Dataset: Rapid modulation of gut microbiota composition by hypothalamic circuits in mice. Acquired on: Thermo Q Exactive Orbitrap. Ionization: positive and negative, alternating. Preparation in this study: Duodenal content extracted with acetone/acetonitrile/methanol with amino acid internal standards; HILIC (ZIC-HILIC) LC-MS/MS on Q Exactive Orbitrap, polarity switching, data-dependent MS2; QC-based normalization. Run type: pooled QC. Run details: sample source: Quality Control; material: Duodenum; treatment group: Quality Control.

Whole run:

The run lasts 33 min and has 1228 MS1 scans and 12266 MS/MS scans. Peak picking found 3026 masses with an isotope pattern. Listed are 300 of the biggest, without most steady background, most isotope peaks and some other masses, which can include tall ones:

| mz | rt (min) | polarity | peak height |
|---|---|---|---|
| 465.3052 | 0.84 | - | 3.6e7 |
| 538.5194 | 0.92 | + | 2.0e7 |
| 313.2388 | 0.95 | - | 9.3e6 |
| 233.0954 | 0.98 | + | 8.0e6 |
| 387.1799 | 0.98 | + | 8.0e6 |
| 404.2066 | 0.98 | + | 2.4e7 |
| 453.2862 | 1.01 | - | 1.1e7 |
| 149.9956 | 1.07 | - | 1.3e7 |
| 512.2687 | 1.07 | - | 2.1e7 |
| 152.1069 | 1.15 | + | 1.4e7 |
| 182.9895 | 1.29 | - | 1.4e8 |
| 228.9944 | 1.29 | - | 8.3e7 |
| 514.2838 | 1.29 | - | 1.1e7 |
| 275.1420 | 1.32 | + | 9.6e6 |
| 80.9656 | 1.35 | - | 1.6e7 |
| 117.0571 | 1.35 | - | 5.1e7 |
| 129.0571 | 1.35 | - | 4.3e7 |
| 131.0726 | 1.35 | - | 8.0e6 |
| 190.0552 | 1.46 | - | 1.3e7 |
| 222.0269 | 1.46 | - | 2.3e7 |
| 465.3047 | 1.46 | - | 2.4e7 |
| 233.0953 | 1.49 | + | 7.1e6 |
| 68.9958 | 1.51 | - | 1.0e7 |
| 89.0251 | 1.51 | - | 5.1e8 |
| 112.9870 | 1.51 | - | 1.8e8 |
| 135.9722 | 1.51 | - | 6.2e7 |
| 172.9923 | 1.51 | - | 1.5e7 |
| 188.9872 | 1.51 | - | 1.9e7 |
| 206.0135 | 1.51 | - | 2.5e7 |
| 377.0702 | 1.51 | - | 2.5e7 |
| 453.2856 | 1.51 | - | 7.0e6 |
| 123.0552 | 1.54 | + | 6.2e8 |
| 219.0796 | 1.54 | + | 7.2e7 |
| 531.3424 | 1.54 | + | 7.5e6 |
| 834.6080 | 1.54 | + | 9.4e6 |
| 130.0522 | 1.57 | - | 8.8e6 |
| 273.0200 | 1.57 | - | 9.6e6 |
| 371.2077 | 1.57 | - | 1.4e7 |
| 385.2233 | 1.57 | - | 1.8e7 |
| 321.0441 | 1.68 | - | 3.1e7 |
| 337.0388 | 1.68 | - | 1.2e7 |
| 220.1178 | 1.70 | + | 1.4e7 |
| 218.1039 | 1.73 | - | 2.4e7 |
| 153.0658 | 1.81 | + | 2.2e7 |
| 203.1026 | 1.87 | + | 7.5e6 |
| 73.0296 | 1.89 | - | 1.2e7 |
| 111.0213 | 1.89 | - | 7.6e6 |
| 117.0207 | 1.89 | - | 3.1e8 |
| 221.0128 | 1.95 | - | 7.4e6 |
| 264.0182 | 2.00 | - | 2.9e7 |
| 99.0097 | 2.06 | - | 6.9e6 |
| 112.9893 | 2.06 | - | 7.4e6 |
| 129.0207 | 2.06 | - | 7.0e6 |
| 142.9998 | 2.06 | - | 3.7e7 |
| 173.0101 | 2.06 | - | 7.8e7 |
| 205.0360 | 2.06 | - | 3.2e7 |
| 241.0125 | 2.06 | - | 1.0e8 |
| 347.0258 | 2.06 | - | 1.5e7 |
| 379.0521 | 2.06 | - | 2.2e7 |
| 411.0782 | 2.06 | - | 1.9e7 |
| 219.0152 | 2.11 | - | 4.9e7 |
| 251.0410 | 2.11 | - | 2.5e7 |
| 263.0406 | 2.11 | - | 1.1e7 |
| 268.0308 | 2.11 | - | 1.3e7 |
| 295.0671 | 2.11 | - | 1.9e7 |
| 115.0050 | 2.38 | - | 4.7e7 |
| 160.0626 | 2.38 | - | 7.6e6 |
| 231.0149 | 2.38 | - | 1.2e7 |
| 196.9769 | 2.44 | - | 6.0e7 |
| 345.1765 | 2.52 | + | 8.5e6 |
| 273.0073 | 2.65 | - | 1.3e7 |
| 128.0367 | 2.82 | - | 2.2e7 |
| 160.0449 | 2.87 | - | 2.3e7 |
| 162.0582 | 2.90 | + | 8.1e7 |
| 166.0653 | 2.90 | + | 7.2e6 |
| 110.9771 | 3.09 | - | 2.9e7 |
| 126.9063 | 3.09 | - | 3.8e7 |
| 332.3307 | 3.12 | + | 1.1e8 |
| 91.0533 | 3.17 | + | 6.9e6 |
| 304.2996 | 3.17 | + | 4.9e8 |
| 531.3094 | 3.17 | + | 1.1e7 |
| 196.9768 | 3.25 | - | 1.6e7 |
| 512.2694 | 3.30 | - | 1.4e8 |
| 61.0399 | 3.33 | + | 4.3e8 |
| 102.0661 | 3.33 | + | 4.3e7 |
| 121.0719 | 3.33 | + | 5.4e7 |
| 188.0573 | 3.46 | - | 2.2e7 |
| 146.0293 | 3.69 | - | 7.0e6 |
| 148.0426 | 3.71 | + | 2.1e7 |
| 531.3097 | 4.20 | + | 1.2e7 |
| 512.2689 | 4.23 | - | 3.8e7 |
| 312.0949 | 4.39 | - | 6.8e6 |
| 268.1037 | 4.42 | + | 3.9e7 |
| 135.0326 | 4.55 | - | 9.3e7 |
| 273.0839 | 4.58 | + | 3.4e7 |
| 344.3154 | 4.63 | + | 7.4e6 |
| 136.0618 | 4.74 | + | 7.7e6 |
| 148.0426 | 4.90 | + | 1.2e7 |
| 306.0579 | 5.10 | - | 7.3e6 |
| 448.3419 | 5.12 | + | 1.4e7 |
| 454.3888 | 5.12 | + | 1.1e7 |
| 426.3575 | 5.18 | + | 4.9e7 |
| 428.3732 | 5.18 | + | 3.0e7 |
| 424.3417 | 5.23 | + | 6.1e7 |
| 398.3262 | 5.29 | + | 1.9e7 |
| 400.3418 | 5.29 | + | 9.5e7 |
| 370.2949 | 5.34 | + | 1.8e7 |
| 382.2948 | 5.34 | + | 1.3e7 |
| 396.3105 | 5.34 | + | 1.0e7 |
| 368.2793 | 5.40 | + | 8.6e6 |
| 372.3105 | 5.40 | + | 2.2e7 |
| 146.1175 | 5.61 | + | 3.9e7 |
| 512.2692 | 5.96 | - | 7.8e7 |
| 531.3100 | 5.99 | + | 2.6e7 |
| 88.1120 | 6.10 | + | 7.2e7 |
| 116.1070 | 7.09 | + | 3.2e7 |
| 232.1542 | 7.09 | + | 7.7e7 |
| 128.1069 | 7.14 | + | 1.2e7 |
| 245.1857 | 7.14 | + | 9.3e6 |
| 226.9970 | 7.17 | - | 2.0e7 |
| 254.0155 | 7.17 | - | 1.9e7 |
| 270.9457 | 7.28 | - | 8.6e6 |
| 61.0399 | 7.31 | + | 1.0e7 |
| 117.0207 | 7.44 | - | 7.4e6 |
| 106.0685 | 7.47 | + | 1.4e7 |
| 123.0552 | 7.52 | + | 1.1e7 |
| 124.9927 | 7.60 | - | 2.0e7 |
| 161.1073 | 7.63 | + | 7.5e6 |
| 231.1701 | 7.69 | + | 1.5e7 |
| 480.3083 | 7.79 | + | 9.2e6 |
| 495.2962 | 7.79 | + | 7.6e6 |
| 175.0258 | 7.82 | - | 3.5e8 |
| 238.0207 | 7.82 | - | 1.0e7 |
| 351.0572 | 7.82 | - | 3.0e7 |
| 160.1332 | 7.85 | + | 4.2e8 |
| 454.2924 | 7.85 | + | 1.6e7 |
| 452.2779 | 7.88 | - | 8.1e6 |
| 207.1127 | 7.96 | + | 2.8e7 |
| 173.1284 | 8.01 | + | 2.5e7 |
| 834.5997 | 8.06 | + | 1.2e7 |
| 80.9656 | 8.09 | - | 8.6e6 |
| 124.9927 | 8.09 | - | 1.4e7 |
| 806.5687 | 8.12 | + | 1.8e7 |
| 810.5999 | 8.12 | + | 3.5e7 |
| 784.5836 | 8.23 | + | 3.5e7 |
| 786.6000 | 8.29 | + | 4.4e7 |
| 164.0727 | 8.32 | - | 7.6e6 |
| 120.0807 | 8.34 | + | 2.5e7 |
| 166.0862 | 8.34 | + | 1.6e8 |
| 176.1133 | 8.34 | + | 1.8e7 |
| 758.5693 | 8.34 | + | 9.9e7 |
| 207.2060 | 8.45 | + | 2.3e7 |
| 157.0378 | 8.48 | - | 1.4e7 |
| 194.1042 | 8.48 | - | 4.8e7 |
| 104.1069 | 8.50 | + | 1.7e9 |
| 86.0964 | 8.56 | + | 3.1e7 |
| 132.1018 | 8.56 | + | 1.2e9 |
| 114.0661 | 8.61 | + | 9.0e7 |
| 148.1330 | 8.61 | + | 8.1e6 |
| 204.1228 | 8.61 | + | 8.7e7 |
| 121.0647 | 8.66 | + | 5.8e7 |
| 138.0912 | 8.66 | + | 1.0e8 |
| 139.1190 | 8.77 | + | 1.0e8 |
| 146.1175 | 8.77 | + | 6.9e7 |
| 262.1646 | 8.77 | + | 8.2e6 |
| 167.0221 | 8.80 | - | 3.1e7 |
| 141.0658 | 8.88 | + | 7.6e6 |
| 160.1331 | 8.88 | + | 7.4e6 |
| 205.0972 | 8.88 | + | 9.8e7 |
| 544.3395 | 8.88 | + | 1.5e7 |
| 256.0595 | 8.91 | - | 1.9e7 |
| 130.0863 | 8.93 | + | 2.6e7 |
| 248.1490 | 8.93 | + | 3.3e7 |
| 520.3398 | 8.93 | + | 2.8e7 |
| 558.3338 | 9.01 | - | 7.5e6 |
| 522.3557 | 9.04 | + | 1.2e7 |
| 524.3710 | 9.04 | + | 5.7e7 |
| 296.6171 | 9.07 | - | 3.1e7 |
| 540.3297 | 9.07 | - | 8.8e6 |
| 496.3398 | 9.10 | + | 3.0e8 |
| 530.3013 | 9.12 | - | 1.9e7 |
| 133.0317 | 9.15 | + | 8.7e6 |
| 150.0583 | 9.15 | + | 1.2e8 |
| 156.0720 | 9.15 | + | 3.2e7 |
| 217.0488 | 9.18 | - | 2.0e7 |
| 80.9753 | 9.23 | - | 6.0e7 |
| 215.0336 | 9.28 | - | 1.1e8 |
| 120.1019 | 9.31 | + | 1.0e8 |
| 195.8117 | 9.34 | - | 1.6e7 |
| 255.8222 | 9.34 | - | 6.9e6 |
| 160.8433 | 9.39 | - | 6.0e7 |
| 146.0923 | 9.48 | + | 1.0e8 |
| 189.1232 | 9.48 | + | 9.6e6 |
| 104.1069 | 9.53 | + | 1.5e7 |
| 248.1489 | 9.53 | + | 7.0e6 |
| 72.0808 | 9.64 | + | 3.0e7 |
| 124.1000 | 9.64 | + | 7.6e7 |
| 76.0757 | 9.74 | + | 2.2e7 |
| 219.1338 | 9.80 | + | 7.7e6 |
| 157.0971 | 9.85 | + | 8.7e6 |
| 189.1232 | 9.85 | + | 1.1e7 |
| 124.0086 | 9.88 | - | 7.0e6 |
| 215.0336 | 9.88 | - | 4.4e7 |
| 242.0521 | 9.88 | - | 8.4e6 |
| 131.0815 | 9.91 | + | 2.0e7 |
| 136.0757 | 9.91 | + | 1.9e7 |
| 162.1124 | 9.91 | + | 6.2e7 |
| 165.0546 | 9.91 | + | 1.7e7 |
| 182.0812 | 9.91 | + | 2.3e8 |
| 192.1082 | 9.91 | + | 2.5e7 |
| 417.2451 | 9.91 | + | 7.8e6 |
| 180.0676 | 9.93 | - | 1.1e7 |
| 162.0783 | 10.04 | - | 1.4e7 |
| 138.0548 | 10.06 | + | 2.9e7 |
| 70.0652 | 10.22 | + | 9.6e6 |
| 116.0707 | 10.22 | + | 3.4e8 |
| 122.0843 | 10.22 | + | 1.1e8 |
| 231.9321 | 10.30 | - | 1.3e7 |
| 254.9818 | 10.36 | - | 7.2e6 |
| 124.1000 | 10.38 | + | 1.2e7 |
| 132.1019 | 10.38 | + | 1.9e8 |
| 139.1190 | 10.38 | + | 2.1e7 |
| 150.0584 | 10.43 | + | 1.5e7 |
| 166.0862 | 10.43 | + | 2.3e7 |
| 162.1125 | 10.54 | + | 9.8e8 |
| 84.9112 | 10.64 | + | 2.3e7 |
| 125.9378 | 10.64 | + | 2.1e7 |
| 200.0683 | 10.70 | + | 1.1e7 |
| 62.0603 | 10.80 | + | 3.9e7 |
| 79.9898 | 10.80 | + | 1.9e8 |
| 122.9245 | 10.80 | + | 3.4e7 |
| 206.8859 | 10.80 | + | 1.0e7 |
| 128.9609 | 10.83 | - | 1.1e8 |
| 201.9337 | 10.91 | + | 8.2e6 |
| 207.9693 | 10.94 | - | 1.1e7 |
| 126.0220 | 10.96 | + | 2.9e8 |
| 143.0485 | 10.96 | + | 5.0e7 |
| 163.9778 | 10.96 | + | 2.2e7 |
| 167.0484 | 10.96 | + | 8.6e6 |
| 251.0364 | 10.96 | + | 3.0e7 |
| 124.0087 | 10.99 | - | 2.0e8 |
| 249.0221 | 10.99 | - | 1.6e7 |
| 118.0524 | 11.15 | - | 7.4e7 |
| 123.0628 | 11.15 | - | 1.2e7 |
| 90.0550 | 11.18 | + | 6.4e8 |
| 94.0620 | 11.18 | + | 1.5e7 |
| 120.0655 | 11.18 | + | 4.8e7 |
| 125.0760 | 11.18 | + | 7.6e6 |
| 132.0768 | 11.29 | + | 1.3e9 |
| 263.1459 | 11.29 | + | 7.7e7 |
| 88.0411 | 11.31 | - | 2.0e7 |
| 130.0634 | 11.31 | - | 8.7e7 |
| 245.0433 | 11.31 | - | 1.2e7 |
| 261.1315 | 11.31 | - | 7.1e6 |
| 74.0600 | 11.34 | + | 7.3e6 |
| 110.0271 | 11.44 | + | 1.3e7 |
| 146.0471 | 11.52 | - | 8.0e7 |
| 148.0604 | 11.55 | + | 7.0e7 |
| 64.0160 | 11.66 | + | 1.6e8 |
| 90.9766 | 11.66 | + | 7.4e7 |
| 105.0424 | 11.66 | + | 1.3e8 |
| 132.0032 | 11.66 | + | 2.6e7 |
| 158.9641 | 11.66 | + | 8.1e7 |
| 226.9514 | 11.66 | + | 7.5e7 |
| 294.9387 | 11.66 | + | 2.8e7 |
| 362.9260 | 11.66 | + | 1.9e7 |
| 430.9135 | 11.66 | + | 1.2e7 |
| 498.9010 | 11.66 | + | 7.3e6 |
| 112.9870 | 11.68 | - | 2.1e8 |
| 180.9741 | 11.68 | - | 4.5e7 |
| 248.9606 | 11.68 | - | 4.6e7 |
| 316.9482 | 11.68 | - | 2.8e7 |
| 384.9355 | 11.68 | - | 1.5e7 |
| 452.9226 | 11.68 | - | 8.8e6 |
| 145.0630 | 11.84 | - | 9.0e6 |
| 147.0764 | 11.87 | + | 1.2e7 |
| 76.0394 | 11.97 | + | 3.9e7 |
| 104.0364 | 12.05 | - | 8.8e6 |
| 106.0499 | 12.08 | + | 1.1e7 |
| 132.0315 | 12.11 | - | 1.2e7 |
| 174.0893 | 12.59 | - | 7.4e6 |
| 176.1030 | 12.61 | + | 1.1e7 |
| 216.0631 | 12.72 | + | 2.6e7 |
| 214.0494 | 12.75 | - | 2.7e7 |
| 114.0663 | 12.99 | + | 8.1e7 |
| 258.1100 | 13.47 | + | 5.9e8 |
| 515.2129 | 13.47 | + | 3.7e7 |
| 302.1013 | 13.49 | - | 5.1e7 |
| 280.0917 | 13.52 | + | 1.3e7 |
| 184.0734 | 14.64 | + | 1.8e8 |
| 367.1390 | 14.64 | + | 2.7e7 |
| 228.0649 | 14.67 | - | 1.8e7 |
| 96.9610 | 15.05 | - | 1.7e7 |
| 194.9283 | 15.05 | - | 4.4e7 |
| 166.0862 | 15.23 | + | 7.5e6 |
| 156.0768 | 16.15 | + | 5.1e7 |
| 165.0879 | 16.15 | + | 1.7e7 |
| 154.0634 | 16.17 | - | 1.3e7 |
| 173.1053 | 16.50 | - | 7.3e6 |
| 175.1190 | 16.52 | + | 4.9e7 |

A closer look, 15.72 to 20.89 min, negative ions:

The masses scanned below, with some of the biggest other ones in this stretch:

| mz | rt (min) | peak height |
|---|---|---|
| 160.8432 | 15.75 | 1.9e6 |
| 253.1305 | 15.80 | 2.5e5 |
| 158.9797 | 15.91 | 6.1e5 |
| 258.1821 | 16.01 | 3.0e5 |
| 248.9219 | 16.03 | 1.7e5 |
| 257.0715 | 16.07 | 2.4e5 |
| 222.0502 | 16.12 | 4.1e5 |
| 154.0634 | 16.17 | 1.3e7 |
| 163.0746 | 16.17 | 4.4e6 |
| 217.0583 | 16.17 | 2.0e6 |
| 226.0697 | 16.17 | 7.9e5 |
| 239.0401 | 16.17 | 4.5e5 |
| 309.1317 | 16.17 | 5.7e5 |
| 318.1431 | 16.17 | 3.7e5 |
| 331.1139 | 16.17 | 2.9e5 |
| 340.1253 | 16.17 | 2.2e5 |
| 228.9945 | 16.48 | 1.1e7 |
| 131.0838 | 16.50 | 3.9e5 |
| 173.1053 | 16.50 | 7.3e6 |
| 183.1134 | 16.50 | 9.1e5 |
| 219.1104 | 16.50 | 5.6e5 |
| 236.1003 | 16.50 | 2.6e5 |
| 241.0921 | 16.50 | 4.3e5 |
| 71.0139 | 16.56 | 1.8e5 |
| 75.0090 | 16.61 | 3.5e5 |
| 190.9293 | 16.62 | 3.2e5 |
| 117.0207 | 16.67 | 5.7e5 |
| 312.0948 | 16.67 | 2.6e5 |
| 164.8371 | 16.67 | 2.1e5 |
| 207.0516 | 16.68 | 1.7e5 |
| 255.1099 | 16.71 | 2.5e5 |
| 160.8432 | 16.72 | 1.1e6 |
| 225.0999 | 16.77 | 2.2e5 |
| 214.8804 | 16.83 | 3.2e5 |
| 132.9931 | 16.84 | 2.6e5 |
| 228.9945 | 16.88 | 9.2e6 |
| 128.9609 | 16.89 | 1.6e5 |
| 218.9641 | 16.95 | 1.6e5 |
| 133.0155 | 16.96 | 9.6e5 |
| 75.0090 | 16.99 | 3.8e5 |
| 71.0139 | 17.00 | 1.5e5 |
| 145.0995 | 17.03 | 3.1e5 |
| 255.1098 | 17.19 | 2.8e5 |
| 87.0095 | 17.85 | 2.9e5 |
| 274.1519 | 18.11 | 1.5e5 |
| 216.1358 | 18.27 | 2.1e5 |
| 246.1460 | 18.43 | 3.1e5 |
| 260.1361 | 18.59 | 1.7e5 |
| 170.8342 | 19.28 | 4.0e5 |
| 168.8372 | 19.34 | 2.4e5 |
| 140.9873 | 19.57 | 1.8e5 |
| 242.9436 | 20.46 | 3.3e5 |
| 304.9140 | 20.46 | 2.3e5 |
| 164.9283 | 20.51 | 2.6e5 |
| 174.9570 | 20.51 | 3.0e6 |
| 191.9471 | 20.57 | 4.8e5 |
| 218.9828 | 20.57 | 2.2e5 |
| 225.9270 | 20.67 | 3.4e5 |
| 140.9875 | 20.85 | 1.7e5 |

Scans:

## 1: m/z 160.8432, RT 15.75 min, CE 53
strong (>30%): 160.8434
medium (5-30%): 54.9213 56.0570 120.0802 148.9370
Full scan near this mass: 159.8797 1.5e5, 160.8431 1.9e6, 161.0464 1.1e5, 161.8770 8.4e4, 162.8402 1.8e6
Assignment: Reads as inorganic or metal-containing ion. This scan alone may not settle the call.

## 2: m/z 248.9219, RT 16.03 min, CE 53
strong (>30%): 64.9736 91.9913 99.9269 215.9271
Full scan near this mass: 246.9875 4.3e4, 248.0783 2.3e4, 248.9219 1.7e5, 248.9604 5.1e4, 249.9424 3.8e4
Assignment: Reads as inorganic or metal-containing ion.

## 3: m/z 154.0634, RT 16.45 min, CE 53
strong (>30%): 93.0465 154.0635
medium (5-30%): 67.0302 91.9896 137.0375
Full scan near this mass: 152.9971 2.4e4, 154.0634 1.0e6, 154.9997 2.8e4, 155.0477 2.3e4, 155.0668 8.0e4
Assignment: Ion formula C6H8N3O2-; adduct and structure open. Class: Carboxylic acids and derivatives.
Annotated peaks:
- m/z 67.0302 C3H3N2-
- m/z 93.0465 C5H5N2-
- m/z 154.0635 C6H8N3O2- (precursor)

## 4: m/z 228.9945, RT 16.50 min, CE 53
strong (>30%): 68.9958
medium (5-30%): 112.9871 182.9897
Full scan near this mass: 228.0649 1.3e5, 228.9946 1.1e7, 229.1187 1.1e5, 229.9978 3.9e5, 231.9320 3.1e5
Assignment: Ion formula probably C4H3F6O4-.
Annotated peaks:
- m/z 68.9958 CF3-
- m/z 182.9897 C3HF6O2-

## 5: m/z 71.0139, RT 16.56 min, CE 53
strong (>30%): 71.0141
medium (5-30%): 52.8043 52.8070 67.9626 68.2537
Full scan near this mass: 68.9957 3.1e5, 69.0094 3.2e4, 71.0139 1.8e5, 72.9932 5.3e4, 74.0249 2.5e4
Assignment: Ion formula probably C3H3O2-. Possibly formed in the source.

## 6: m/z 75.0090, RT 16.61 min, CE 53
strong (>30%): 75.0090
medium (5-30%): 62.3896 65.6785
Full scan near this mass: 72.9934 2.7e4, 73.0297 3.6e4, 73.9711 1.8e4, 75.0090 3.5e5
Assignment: Ion formula C2H3O3-; adduct and structure open. This scan alone may not settle the call.

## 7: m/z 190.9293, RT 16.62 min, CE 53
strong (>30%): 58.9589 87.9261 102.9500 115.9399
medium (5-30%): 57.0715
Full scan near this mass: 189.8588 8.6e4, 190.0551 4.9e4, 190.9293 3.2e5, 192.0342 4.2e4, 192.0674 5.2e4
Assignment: Reads as inorganic or metal-containing ion.

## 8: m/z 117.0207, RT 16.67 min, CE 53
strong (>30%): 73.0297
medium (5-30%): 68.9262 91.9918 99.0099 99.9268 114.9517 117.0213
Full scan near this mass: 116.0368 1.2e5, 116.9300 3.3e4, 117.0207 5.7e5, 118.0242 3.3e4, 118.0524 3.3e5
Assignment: Ion formula probably C5HN4-. Another ion of the same compound would help confirm this.

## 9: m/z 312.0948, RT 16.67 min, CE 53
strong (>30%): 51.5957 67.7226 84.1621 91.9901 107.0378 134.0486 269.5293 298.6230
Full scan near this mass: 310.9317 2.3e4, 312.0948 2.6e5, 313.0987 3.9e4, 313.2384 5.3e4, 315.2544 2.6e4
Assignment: Tentatively Adenosine, Nc1ncnc2c1ncn2C1OC(CO)C(O)C1O (C10H13N5O4, [M+HCOO]-).
Annotated peaks:
- m/z 107.0378 C6H5NO-•
- m/z 134.0486 C7H6N2O-•
Candidates for C10H13N5O4 [M+HCOO]-, with the chance of each:
- Adenosine, Nc1ncnc2c1ncn2C1OC(CO)C(O)C1O, p=0.68
- none of these, p=0.32

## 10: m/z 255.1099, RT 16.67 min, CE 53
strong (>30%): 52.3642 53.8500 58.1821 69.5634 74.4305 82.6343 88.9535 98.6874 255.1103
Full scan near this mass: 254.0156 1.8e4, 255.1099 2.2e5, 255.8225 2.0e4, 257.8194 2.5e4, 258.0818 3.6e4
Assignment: Ion formula C10H15N4O4-; adduct and structure open. This scan alone may not settle the call. Much of the strong signal is not assigned to this ion.

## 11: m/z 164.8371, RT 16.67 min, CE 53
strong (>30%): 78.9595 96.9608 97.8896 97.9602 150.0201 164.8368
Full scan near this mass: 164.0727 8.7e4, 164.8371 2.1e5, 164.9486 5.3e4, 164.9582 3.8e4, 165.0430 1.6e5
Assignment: Reads as inorganic or metal-containing ion. The spectrum may be mixed.

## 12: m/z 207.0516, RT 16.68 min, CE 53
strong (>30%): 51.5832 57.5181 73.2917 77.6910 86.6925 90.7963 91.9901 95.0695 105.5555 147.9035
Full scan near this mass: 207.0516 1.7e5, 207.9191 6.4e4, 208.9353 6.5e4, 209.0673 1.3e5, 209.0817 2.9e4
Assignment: Ion formula probably C7H11O7-. This scan alone may not settle the call. Much of the strong signal is not assigned to this ion.

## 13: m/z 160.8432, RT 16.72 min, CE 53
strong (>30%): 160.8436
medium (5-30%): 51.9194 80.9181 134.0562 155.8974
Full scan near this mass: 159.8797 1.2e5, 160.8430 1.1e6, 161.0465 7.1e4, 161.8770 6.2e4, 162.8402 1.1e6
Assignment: Reads as inorganic or metal-containing ion.

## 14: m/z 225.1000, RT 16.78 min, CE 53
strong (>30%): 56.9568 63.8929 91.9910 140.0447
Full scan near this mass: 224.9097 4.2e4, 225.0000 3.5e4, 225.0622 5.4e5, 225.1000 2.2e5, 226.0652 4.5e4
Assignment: Ion formula probably C9H13N4O3-. This scan alone may not settle the call. Much of the strong signal is not assigned to this ion. The spectrum may be mixed.

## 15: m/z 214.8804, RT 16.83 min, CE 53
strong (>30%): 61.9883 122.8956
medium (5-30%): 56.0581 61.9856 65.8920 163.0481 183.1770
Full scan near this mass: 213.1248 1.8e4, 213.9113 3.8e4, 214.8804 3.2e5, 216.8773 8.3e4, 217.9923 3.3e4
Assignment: Reads as inorganic or metal-containing ion.

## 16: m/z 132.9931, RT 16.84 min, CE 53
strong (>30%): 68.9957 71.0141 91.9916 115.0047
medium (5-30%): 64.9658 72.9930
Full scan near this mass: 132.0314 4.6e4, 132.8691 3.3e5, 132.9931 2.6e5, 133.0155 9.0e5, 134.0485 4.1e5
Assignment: Fragments with one fitting formula: 71.0141 C3H3O2-. No formula scored well. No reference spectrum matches. The spectrum may be mixed.

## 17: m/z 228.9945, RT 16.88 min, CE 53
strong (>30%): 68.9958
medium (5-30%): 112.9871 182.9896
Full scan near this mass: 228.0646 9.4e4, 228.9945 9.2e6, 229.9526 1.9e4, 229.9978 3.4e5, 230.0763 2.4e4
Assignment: Ion formula probably C4H3F6O4-.
Annotated peaks:
- m/z 68.9958 CF3-
- m/z 182.9896 C3HF6O2-

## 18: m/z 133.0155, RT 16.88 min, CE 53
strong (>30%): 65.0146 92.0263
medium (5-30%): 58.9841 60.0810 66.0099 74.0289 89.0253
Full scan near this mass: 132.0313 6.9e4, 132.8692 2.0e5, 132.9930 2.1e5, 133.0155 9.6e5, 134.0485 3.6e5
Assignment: Ion formula probably C5HN4O-. Much of the strong signal is not assigned to this ion.

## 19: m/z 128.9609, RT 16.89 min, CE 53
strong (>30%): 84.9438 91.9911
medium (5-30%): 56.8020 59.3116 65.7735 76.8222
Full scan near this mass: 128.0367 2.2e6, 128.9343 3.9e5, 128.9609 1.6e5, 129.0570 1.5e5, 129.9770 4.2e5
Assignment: Reads as inorganic or metal-containing ion. This scan alone may not settle the call. The spectrum may be mixed.

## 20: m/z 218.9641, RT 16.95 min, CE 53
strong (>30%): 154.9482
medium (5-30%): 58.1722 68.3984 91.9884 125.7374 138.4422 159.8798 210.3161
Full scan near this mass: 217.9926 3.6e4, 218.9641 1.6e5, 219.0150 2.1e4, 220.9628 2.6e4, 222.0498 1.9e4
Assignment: Reads as inorganic or metal-containing ion. This scan alone may not settle the call.

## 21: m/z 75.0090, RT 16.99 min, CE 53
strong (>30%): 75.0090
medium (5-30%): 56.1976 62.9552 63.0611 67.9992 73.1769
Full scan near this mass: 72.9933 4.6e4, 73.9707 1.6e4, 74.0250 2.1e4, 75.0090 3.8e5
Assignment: Ion formula C2H3O3-; adduct and structure open. Possibly formed in the source.

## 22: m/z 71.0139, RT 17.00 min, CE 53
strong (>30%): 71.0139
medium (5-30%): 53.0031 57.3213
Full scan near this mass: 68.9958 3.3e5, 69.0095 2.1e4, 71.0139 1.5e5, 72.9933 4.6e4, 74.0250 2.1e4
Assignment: Ion formula C3H3O2-; adduct and structure open. This scan alone may not settle the call.
Annotated peaks:
- m/z 53.0031 C3HO-
- m/z 71.0139 C3H3O2- (precursor)
Candidates for C3H4O2 [M-H]-, with the chance of each:
- Acrylic acid, C=CC(=O)O, p=0.13
- cyclopropene-1,2-diol, OC1=C(O)C1, p=0.06
- Methyl glyoxal, CC(=O)C=O, p=0.05
- Malondialdehyde, O=CCC=O, p=0.04
- 2-oxabicyclo[1.1.0]butan-1-ol, OC12CC1O2, p=0.04
- none of these, p=0.68

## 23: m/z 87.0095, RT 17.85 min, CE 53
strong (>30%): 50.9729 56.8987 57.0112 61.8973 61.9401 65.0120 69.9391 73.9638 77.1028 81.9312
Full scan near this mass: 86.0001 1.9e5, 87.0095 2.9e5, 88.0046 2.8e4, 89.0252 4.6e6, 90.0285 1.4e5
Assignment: Reads as inorganic or metal-containing ion.

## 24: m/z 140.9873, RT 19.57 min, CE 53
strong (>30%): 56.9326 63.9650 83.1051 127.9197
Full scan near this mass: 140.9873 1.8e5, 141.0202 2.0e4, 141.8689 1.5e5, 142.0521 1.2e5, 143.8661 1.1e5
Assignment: Reads as inorganic or metal-containing ion.

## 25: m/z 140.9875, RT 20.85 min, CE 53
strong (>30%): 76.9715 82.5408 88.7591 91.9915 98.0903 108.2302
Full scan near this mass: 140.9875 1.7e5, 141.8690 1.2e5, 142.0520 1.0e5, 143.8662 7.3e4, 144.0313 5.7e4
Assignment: Ion formula probably C2H7O3P2-. Much of the strong signal is not assigned to this ion.

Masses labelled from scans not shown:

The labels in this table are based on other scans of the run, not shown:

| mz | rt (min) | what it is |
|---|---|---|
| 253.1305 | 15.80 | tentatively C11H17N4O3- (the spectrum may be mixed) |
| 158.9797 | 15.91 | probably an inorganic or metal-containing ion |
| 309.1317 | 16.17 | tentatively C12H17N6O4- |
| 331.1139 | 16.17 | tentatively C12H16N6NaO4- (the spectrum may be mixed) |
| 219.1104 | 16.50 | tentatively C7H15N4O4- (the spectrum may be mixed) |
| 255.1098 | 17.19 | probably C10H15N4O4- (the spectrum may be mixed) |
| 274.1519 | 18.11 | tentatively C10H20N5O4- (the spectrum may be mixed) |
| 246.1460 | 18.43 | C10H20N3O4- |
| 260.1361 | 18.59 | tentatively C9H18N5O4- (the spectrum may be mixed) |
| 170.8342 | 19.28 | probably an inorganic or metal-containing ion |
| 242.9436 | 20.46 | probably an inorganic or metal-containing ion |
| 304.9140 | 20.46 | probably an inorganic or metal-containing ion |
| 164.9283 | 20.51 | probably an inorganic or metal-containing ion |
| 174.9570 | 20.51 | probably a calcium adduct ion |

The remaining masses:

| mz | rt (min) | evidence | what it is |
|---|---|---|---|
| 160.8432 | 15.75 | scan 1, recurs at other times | probably an inorganic or metal-containing ion (perhaps background, or a peak's tail) |
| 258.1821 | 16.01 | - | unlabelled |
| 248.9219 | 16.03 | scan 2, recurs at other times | probably an inorganic or metal-containing ion (perhaps background, or a peak's tail) |
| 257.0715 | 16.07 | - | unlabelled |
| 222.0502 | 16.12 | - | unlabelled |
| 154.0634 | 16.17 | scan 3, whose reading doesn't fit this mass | unlabelled |
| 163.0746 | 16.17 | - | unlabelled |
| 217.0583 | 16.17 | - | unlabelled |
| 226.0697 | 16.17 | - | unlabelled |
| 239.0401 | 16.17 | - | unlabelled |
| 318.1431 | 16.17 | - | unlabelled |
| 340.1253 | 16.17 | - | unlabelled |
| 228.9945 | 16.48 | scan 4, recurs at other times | tentatively C4H3F6O4- (perhaps background, or a peak's tail) |
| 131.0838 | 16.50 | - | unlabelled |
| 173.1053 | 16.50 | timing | probably [M-H]- of the molecule that gives 219.1104 (tentatively C6H14N4O2) |
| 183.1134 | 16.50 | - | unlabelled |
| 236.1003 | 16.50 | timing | probably [M+NO3]- of the molecule that gives 219.1104 (tentatively C6H14N4O2) |
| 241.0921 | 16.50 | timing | probably [M-H+HCOONa]- of the molecule that gives 219.1104 (tentatively C6H14N4O2) |
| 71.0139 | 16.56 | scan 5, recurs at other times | tentatively C3H3O2- (perhaps background, or a peak's tail) |
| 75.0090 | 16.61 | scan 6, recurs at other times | probably C2H3O3- (perhaps background, or a peak's tail) |
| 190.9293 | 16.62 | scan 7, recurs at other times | probably an inorganic or metal-containing ion (perhaps background, or a peak's tail) |
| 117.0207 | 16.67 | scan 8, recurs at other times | tentatively C5HN4- (perhaps background, or a peak's tail) |
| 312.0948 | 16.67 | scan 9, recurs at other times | tentatively Adenosine, C10H13N5O4 [M+HCOO]- (perhaps background, or a peak's tail) |
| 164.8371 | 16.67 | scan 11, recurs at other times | probably an inorganic or metal-containing ion (perhaps background, or a peak's tail) |
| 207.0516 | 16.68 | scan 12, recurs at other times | tentatively C7H11O7- (the spectrum may be mixed) (perhaps background, or a peak's tail) |
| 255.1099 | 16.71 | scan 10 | probably C10H15N4O4- (the spectrum may be mixed) |
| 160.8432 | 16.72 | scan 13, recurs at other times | probably an inorganic or metal-containing ion (perhaps background, or a peak's tail) |
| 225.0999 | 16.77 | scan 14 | tentatively C9H13N4O3- (the spectrum may be mixed) |
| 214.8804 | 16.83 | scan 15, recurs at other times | probably an inorganic or metal-containing ion (perhaps background, or a peak's tail) |
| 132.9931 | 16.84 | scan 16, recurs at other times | unlabelled (perhaps background, or a peak's tail) |
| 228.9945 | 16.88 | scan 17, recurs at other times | tentatively C4H3F6O4- (perhaps background, or a peak's tail) |
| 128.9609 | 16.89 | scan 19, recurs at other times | probably an inorganic or metal-containing ion (perhaps background, or a peak's tail) |
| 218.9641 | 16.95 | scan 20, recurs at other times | probably an inorganic or metal-containing ion (perhaps background, or a peak's tail) |
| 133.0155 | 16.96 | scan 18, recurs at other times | tentatively C5HN4O- (the spectrum may be mixed) (perhaps background, or a peak's tail) |
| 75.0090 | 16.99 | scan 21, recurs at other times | probably C2H3O3- (perhaps background, or a peak's tail) |
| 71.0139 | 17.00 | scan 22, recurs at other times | probably C3H3O2- (perhaps background, or a peak's tail) |
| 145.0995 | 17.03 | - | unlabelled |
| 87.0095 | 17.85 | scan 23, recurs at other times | probably an inorganic or metal-containing ion (perhaps background, or a peak's tail) |
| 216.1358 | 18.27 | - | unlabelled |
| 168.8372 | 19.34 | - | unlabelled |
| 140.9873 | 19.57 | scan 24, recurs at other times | probably an inorganic or metal-containing ion (perhaps background, or a peak's tail) |
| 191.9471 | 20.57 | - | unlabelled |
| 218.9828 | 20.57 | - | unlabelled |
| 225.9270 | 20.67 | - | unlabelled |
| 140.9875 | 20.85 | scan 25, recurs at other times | tentatively C2H7O3P2- (the spectrum may be mixed) (perhaps background, or a peak's tail) |

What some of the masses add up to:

- At 16.50 min, 4 masses probably come from one molecule, C6H14N4O2: 219.1104 [M+HCOO]-, 173.1053 [M-H]-, 236.1003 [M+NO3]- and 241.0921 [M-H+HCOONa]-.